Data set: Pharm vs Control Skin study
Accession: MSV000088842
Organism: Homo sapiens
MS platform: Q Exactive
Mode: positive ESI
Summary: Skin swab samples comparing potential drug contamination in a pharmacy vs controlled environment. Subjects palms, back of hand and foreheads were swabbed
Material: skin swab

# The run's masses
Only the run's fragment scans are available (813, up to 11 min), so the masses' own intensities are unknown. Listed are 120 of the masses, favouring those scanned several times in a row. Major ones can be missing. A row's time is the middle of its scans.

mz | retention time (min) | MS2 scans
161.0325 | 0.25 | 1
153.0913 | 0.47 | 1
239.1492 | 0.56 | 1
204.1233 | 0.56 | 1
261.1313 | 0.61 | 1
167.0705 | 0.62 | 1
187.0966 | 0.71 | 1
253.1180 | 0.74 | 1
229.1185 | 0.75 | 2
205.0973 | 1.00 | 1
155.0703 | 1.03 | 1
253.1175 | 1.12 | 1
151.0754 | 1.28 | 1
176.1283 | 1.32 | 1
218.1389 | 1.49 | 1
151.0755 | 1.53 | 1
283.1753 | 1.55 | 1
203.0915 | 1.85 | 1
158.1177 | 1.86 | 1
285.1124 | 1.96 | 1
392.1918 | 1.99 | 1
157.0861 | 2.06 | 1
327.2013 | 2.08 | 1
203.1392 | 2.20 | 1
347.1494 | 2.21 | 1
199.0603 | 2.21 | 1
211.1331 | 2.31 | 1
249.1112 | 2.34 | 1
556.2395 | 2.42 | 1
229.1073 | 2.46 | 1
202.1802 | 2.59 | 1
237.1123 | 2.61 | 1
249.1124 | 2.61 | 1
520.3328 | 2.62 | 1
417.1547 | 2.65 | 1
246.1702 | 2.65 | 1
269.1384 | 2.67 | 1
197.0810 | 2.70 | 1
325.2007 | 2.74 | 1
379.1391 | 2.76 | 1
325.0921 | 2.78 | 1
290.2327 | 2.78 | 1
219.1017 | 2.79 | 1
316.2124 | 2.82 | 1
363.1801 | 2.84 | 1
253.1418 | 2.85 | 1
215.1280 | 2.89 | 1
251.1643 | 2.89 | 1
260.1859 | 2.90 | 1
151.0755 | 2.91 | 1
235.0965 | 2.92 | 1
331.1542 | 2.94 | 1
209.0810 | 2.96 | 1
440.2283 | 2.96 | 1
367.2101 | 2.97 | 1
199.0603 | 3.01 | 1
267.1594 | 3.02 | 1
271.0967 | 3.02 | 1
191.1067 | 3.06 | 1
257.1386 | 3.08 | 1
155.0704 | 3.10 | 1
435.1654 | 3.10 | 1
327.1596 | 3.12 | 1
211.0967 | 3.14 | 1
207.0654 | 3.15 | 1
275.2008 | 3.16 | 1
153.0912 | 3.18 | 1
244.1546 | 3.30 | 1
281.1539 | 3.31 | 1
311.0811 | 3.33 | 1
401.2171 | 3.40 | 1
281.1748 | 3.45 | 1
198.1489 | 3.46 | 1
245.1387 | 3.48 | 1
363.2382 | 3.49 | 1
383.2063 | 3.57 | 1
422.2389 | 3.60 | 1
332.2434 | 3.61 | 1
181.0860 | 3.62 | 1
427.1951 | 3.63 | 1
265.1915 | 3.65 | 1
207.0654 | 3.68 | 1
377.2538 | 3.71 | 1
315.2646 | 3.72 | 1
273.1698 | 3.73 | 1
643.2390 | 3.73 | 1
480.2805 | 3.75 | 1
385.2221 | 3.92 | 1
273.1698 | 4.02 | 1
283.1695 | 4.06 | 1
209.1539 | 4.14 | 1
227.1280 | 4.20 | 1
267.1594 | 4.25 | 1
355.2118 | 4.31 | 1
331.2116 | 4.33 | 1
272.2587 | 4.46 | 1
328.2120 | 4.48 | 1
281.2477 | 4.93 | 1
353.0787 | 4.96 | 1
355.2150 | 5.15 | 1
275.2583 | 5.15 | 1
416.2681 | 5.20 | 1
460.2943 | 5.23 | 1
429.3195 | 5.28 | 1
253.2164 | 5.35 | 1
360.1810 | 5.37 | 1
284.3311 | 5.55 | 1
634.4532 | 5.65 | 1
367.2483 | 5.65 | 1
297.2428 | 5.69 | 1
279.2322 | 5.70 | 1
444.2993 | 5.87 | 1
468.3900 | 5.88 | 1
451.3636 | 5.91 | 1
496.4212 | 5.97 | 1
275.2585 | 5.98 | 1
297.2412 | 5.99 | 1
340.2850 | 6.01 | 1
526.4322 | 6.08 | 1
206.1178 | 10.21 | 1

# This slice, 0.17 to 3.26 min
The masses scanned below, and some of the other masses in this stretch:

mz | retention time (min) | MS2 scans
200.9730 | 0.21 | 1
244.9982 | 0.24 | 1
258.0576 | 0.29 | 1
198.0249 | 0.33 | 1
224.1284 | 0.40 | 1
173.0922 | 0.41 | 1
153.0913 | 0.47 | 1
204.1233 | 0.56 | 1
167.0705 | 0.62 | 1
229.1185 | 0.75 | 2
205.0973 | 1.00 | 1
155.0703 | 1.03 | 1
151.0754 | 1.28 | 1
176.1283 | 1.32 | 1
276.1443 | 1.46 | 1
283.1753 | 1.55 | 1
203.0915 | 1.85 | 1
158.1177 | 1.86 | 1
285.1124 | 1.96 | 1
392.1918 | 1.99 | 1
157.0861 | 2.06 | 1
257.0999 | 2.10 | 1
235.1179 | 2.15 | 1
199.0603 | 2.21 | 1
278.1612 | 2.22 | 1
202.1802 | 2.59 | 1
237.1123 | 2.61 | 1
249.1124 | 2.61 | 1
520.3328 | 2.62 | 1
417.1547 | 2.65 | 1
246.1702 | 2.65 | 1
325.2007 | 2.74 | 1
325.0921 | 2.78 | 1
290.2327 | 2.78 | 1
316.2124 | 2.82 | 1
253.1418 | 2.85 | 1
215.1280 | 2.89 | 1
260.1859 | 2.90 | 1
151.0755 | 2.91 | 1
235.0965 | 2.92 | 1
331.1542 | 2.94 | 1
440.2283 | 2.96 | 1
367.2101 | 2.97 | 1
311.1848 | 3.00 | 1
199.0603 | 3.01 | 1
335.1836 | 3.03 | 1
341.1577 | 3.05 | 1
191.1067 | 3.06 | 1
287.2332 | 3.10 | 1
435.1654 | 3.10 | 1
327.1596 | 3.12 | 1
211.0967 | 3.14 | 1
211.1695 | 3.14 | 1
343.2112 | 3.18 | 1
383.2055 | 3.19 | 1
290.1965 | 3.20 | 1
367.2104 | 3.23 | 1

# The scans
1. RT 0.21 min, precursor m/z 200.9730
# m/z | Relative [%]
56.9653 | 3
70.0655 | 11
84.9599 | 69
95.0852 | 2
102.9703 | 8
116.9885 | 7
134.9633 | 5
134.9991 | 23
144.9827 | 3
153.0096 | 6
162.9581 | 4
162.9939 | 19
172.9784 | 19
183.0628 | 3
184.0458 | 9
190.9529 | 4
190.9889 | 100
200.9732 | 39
Reads as calcium adduct ion (CaC8H3NO3+).

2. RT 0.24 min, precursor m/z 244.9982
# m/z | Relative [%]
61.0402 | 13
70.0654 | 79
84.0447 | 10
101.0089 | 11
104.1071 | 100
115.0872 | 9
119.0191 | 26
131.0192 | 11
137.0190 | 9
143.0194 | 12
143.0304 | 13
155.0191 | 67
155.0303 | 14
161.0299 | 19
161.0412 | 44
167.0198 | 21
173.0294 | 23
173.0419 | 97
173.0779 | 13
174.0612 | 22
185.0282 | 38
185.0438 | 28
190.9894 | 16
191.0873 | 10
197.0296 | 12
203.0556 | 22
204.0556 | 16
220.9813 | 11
Unassigned.

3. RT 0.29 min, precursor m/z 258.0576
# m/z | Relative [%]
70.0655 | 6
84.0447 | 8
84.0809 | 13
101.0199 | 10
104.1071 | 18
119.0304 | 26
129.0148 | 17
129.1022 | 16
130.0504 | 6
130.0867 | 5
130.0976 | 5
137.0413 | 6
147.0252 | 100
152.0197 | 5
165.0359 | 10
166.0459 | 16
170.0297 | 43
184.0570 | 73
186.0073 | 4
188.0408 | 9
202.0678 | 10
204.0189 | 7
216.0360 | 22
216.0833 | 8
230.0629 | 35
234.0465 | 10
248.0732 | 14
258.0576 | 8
Losses from the precursor: CO to 230.0629, C2H2O3 to 184.0570, C5H7NO3 to 129.0148. Small ions: 130.0504 C5H8NO3+, 84.0447 C4H6NO+, 70.0655 C4H8N+.

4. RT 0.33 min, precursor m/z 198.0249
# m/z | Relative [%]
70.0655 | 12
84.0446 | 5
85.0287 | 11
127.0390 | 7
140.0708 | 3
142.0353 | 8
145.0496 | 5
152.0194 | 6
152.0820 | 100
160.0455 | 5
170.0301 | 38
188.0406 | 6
Losses from the precursor: CO to 170.0301.

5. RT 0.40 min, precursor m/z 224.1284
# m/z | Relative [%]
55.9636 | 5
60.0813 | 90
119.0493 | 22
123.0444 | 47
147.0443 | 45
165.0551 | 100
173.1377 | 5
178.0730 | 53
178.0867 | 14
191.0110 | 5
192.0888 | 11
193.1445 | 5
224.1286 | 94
Likely tyrosine betaine, C[N+](C)(C)C(Cc1ccc(O)cc1)C(=O)O (C12H18NO3, [M]+). Likely class: Carboxylic acids and derivatives.
Assigned peaks: 60.0813 C3H10N+ protonated trimethylamine | 119.0493 C8H7O+ (loss of C4H11NO2) | 123.0444 C7H7O2+ (loss of C5H11NO) | 147.0443 C9H7O2+ | 165.0551 C9H9O3+ from *C(Cc1ccc(O)cc1)C(=O)O | 178.0867 C10H12NO2+ (loss of C2H6O) | 224.1286 precursor
Ranked candidates for C12H18NO3 [M]+: tyrosine betaine, C[N+](C)(C)C(Cc1ccc(O)cc1)C(=O)O: 0.72 | other: 0.28

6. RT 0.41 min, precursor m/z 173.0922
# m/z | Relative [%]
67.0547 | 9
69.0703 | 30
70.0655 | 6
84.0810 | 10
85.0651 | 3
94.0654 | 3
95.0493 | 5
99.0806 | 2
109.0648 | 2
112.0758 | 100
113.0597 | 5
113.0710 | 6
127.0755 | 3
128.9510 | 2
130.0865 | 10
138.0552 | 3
Ion C7H13N2O3+, likely [M+H]+ of C7H12N2O3; structure open.
Assigned peaks: 67.0547 C5H7+ (loss of C2H6N2O3) | 69.0703 C5H9+ (loss of C2H4N2O3) | 70.0655 C4H8N+ (loss of C3H5NO3) | 84.0810 C5H10N+ (loss of C2H3NO3) | 95.0493 C6H7O+ (loss of CH6N2O2) | 112.0758 C6H10NO+ (loss of CH3NO2) | 113.0597 C6H9O2+ (loss of CH4N2O) | 113.0710 C5H9N2O+ (loss of C2H4O2) | 130.0865 C6H12NO2+ (loss of HNCO)

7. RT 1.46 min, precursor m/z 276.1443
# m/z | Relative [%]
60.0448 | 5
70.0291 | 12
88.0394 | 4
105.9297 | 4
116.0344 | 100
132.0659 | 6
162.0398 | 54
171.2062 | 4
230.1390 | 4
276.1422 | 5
Ion C12H22NO6+, likely [M+H]+ of C12H21NO6; structure open.
Assigned peaks: 60.0448 C2H6NO+ | 70.0291 C3H4NO+ | 88.0394 C3H6NO2+ (loss of C9H16O4) | 116.0344 C4H6NO3+ (loss of C8H16O3) | 132.0659 C5H10NO3+ (loss of C7H12O3) | 162.0398 C5H8NO5+ (loss of C7H14O) | 230.1390 C11H20NO4+ (loss of CH2O2) | 276.1422 precursor

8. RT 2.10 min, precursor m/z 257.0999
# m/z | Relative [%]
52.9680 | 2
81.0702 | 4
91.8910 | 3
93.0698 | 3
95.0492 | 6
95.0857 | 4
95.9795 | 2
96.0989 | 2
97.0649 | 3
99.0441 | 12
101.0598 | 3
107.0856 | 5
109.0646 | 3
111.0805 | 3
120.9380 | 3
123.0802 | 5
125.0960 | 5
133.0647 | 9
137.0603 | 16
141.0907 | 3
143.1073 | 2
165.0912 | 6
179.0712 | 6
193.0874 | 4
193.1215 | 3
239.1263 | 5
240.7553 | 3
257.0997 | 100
Ion C10H18NaO6+, likely [M+Na]+ of C10H18O6; structure open. This ion alone may not settle the call.
Assigned peaks: 81.0702 C6H9+ (loss of C4H9NaO6) | 93.0698 C7H9+ | 95.0492 C6H7O+ | 95.0857 C7H11+ (loss of C3H7NaO6) | 97.0649 C6H9O+ (loss of C4H9NaO5) | 99.0441 C5H7O2+ (loss of C5H11NaO4) | 101.0598 C5H9O2+ (loss of C5H9NaO4) | 107.0856 C8H11+ | 109.0646 C7H9O+ | 111.0805 C7H11O+ (loss of C3H7NaO5) | 123.0802 C8H11O+ | 125.0960 C8H13O+ (loss of C2H5NaO5) | 133.0647 C9H9O+ | 137.0603 C8H9O2+ | 141.0907 C8H13O2+ (loss of C2H5NaO4) | 143.1073 C8H15O2+ (loss of C2H3NaO4) | 165.0912 C10H13O2+ | 179.0712 C10H11O3+ | 257.0997 precursor

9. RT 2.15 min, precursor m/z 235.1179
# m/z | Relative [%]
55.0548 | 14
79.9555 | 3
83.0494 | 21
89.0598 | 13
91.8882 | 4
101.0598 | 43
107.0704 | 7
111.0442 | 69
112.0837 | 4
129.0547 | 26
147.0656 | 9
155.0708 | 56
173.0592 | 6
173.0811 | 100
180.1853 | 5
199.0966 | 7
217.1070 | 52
Comes out with scan 8, and the two masses fit one molecule, C10H18O6, as [M+Na]+ there and [M+H]+ here. Tentatively 6-[2-(2-hydroxyethoxy)ethoxy]-6-oxohexanoic acid, O=C(O)CCCCC(=O)OCCOCCO (C10H18O6, [M+H]+).
Assigned peaks: 55.0548 C4H7+ (loss of C6H12O6) | 83.0494 C5H7O+ (loss of C5H12O5) | 89.0598 C4H9O2+ (loss of C6H10O4) | 101.0598 C5H9O2+ (loss of C5H10O4) | 107.0704 C4H11O3+ (loss of C6H8O3) | 111.0442 C6H7O2+ | 129.0547 C6H9O3+ (loss of C4H10O3) | 147.0656 C6H11O4+ (loss of C4H8O2) | 155.0708 C8H11O3+ | 173.0811 C8H13O4+ (loss of C2H6O2) | 199.0966 C10H15O4+ (loss of 2 H2O) | 217.1070 C10H17O5+ (loss of H2O)
Ranked candidates for C10H18O6 [M+H]+: 6-[2-(2-hydroxyethoxy)ethoxy]-6-oxohexanoic acid, O=C(O)CCCCC(=O)OCCOCCO: 0.53 | bis(2-hydroxyethyl) hexanedioate, O=C(CCCCC(=O)OCCO)OCCO: 0.18 | other: 0.29

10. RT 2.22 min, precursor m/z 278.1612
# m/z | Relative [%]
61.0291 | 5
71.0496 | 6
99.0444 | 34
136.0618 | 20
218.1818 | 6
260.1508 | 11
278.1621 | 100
Formula only (level 4): C13H19N5O2, [M+H]+.
Assigned peaks: 61.0291 C2H5O2+ | 71.0496 C4H7O+ | 99.0444 C5H7O2+ (loss of C8H13N5) | 136.0618 C5H6N5+ (loss of C8H14O2) | 260.1508 C13H18N5O+ (loss of H2O) | 278.1621 precursor

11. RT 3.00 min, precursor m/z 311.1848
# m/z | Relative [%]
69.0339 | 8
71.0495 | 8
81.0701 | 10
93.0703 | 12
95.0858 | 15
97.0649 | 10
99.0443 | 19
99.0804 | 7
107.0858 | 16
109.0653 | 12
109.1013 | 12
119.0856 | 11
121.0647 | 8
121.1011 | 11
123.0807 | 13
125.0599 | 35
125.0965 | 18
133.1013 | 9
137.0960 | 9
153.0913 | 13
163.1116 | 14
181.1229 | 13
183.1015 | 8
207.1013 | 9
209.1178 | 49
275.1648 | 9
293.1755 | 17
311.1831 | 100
Losses from the precursor: H2O to 293.1755, 2 H2O to 275.1648. Ranked ion formulas (unconfirmed): C17H27O5+ 0.85. Under C17H27O5+: assigned ions: 293.1755 C17H25O4+, 275.1648 C17H23O3+, 209.1178 C12H17O3+, 207.1013 C12H15O3+, 183.1015 C10H15O3+, 181.1229 C11H17O2+, 163.1116 C11H15O+, 153.0913 C9H13O2+, 137.0960 C9H13O+, 133.1013 C10H13+, 125.0965 C8H13O+, 125.0599 C7H9O2+, 123.0807 C8H11O+, 121.1011 C9H13+, 121.0647 C8H9O+, 119.0856 C9H11+, 109.1013 C8H13+, 109.0653 C7H9O+, 107.0858 C8H11+, 99.0804 C6H11O+, 99.0443 C5H7O2+, 97.0649 C6H9O+, 95.0858 C7H11+, 93.0703 C7H9+, 81.0701 C6H9+, 71.0495 C4H7O+, 69.0339 C4H5O+. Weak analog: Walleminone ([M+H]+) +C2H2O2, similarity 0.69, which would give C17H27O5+.

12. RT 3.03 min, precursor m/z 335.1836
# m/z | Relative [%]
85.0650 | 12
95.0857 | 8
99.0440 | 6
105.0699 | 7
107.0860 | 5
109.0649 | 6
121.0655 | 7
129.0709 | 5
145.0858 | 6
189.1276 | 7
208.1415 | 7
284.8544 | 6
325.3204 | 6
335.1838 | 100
Ion C17H28NaO5+, likely [M+Na]+ of C17H28O5; structure open. This ion alone may not settle the call.
Assigned peaks: 85.0650 C5H9O+ | 95.0857 C7H11+ | 99.0440 C5H7O2+ | 105.0699 C8H9+ | 107.0860 C8H11+ | 109.0649 C7H9O+ | 121.0655 C8H9O+ | 129.0709 C10H9+ | 145.0858 C7H13O3+ (loss of C10H15NaO2) | 189.1276 C13H17O+ | 335.1838 precursor

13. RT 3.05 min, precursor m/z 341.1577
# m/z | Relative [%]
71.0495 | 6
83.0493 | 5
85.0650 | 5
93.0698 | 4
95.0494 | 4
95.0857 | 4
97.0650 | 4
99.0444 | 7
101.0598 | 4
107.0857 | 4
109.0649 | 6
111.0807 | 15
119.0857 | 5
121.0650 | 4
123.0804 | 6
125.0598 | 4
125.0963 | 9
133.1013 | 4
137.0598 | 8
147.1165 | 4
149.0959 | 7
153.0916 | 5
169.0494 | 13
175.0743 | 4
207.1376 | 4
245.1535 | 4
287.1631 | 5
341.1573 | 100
Ion formula probably C15H26NaO7+. This ion alone may not settle the call.
Assigned peaks: 71.0495 C4H7O+ | 83.0493 C5H7O+ | 85.0650 C5H9O+ | 93.0698 C7H9+ | 95.0494 C6H7O+ | 95.0857 C7H11+ | 97.0650 C6H9O+ | 99.0444 C5H7O2+ | 101.0598 C5H9O2+ | 107.0857 C8H11+ | 109.0649 C7H9O+ | 111.0807 C7H11O+ | 119.0857 C9H11+ | 121.0650 C8H9O+ | 123.0804 C8H11O+ | 125.0598 C7H9O2+ | 125.0963 C8H13O+ | 133.1013 C10H13+ | 137.0598 C8H9O2+ | 147.1165 C11H15+ | 149.0959 C10H13O+ | 153.0916 C9H13O2+ (loss of C6H13NaO5) | 169.0494 C8H9O4+ | 207.1376 C13H19O2+ | 341.1573 precursor

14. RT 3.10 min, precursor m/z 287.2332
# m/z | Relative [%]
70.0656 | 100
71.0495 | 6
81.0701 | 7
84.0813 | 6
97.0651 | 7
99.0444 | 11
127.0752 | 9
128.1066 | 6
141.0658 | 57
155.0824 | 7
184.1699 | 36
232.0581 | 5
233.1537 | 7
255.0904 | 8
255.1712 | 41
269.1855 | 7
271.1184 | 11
Ion formula probably C15H31N2O3+.
Assigned peaks: 70.0656 C4H8N+ | 71.0495 C4H7O+ | 81.0701 C6H9+ | 84.0813 C5H10N+ | 97.0651 C6H9O+ (loss of C9H22N2O2) | 99.0444 C5H7O2+ (loss of C10H24N2O) | 127.0752 C7H11O2+ (loss of C8H20N2O) | 128.1066 C7H14NO+ (loss of C8H17NO2) | 141.0658 C6H9N2O2+ | 155.0824 C7H11N2O2+ | 184.1699 C11H22NO+ (loss of C4H9NO2)
Ranked candidates for C15H30N2O3 [M+H]+: carboxymethyl-dimethyl-[3-(octanoylamino)propyl]azanium, CCCCCCCC(=O)NCCC[N+](C)(C)CC(=O)[O-]: 0.13 | other: 0.87

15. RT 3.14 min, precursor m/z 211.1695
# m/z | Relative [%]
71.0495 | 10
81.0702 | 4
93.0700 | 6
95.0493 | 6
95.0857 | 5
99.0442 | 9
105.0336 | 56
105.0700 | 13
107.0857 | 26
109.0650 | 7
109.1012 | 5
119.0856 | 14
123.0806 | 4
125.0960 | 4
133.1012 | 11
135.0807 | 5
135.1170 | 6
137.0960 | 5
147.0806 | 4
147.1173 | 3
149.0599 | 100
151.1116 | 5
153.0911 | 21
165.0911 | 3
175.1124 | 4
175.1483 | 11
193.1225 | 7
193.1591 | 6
The ion is C13H23O2+.

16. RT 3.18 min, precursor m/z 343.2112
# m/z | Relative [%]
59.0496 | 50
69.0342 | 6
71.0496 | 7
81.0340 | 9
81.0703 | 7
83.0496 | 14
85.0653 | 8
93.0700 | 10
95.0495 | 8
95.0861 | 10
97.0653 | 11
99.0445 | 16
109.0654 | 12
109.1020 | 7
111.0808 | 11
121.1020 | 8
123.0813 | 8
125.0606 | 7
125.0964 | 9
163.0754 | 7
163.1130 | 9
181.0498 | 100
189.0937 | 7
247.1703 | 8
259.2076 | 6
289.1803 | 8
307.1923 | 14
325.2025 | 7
Ion C18H31O6+, likely [M+H]+ of C18H30O6; structure open.
Assigned peaks: 59.0496 C3H7O+ | 69.0342 C4H5O+ | 71.0496 C4H7O+ | 81.0340 C5H5O+ | 81.0703 C6H9+ | 83.0496 C5H7O+ | 85.0653 C5H9O+ | 93.0700 C7H9+ | 95.0495 C6H7O+ | 95.0861 C7H11+ | 97.0653 C6H9O+ | 99.0445 C5H7O2+ | 109.0654 C7H9O+ | 109.1020 C8H13+ | 111.0808 C7H11O+ | 121.1020 C9H13+ | 123.0813 C8H11O+ | 125.0606 C7H9O2+ | 125.0964 C8H13O+ | 163.0754 C10H11O2+ | 181.0498 C9H9O4+ | 247.1703 C16H23O2+ | 289.1803 C18H25O3+ (loss of 3 H2O)

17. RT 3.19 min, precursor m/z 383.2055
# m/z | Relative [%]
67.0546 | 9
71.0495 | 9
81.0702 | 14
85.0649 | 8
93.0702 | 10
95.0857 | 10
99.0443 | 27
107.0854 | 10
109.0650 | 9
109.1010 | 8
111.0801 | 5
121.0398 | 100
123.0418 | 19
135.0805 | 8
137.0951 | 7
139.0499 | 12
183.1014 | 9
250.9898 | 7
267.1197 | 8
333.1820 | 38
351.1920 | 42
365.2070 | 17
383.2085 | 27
Small ions: 135.0805 C9H11O+, 111.0801 C7H11O+, 109.1010 C8H13+, 109.0650 C7H9O+, 107.0854 C8H11+, 99.0443 C5H7O2+, 95.0857 C7H11+, 93.0702 C7H9+, 85.0649 C5H9O+, 81.0702 C6H9+, 71.0495 C4H7O+, 67.0546 C5H7+.

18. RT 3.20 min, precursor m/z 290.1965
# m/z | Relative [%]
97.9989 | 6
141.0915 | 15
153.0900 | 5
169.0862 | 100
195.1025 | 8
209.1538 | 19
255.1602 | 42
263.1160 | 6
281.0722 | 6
Ion C14H28NO5+, likely [M+NH4]+ of C14H24O5; structure open. Much of the strong signal is not assigned to this ion.

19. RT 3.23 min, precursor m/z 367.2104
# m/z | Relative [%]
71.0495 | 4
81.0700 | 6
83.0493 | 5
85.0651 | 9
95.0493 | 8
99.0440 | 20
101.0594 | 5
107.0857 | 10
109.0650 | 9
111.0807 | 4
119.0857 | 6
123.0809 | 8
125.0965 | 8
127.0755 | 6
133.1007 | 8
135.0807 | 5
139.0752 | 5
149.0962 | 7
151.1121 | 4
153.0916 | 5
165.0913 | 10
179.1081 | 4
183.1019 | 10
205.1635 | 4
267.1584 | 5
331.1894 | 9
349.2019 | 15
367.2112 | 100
Ion formula probably C20H31O6+. A better scan would help confirm this.
Assigned peaks: 71.0495 C4H7O+ | 81.0700 C6H9+ | 83.0493 C5H7O+ | 85.0651 C5H9O+ | 95.0493 C6H7O+ | 99.0440 C5H7O2+ | 101.0594 C5H9O2+ | 107.0857 C8H11+ | 109.0650 C7H9O+ | 111.0807 C7H11O+ | 119.0857 C9H11+ | 123.0809 C8H11O+ | 125.0965 C8H13O+ | 127.0755 C7H11O2+ | 133.1007 C10H13+ | 135.0807 C9H11O+ | 139.0752 C8H11O2+ | 149.0962 C10H13O+ | 151.1121 C10H15O+ | 153.0916 C9H13O2+ | 165.0913 C10H13O2+ | 183.1019 C10H15O3+ (loss of C10H16O3) | 267.1584 C15H23O4+ (loss of C5H8O2) | 349.2019 C20H29O5+ (loss of H2O) | 367.2112 precursor

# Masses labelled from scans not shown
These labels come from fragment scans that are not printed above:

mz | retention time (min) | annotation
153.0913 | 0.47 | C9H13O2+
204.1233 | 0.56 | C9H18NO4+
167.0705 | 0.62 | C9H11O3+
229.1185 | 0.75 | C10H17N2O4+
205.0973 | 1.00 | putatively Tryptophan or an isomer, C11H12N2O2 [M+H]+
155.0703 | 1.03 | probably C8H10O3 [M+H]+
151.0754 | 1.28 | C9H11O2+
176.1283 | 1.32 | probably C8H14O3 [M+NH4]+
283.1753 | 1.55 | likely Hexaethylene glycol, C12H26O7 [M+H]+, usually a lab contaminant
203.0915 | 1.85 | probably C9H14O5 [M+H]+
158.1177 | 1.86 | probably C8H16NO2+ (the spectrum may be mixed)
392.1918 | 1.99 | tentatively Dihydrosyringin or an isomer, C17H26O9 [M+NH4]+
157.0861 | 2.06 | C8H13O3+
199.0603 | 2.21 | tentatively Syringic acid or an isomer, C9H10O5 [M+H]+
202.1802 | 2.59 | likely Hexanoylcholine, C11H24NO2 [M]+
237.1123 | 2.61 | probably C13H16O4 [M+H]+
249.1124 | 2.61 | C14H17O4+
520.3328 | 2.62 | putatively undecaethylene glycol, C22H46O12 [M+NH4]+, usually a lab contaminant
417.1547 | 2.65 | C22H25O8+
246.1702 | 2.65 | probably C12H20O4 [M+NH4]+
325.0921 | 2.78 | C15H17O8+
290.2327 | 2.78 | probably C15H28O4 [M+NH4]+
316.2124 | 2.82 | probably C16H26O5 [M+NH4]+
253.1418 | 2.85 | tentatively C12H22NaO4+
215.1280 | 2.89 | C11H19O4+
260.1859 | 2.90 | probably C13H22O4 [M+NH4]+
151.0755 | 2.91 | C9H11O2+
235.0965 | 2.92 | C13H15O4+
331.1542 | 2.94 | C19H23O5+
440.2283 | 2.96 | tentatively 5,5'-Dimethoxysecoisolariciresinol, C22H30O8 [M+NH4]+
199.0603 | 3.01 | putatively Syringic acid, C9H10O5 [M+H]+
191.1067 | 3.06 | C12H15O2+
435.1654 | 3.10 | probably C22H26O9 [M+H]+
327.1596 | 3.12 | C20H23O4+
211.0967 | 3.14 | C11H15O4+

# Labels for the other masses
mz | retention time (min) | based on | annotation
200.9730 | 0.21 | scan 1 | probably a calcium adduct ion
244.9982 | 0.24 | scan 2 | unknown
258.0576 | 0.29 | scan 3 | unknown
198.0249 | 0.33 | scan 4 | unknown
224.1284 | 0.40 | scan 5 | likely tyrosine betaine, C12H18NO3 [M]+
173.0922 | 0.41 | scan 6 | probably C7H12N2O3 [M+H]+
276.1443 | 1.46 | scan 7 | probably C12H21NO6 [M+H]+
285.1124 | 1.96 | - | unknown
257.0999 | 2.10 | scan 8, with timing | probably [M+Na]+ of the molecule that gives 235.1179 (C10H18O6), usually a lab contaminant
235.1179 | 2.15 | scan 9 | tentatively 6-[2-(2-hydroxyethoxy)ethoxy]-6-oxohexanoic acid, C10H18O6 [M+H]+, usually a lab contaminant
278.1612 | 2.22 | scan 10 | probably C13H19N5O2 [M+H]+
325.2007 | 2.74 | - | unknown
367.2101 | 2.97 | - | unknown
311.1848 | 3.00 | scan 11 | unknown
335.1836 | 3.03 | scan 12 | probably C17H28O5 [M+Na]+
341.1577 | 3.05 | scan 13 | tentatively C15H26NaO7+
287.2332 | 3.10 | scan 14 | tentatively C15H31N2O3+
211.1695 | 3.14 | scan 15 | probably C13H23O2+
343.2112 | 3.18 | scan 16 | probably C18H30O6 [M+H]+
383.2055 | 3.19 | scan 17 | unknown
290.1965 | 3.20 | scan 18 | probably C14H24O5 [M+NH4]+ (the spectrum may be mixed)
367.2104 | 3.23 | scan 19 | tentatively C20H31O6+

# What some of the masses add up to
- At 2.15 min, 2 masses probably come from one molecule, tentatively 6-[2-(2-hydroxyethoxy)ethoxy]-6-oxohexanoic acid (C10H18O6), usually a lab contaminant: 235.1179 [M+H]+ and 257.0999 [M+Na]+.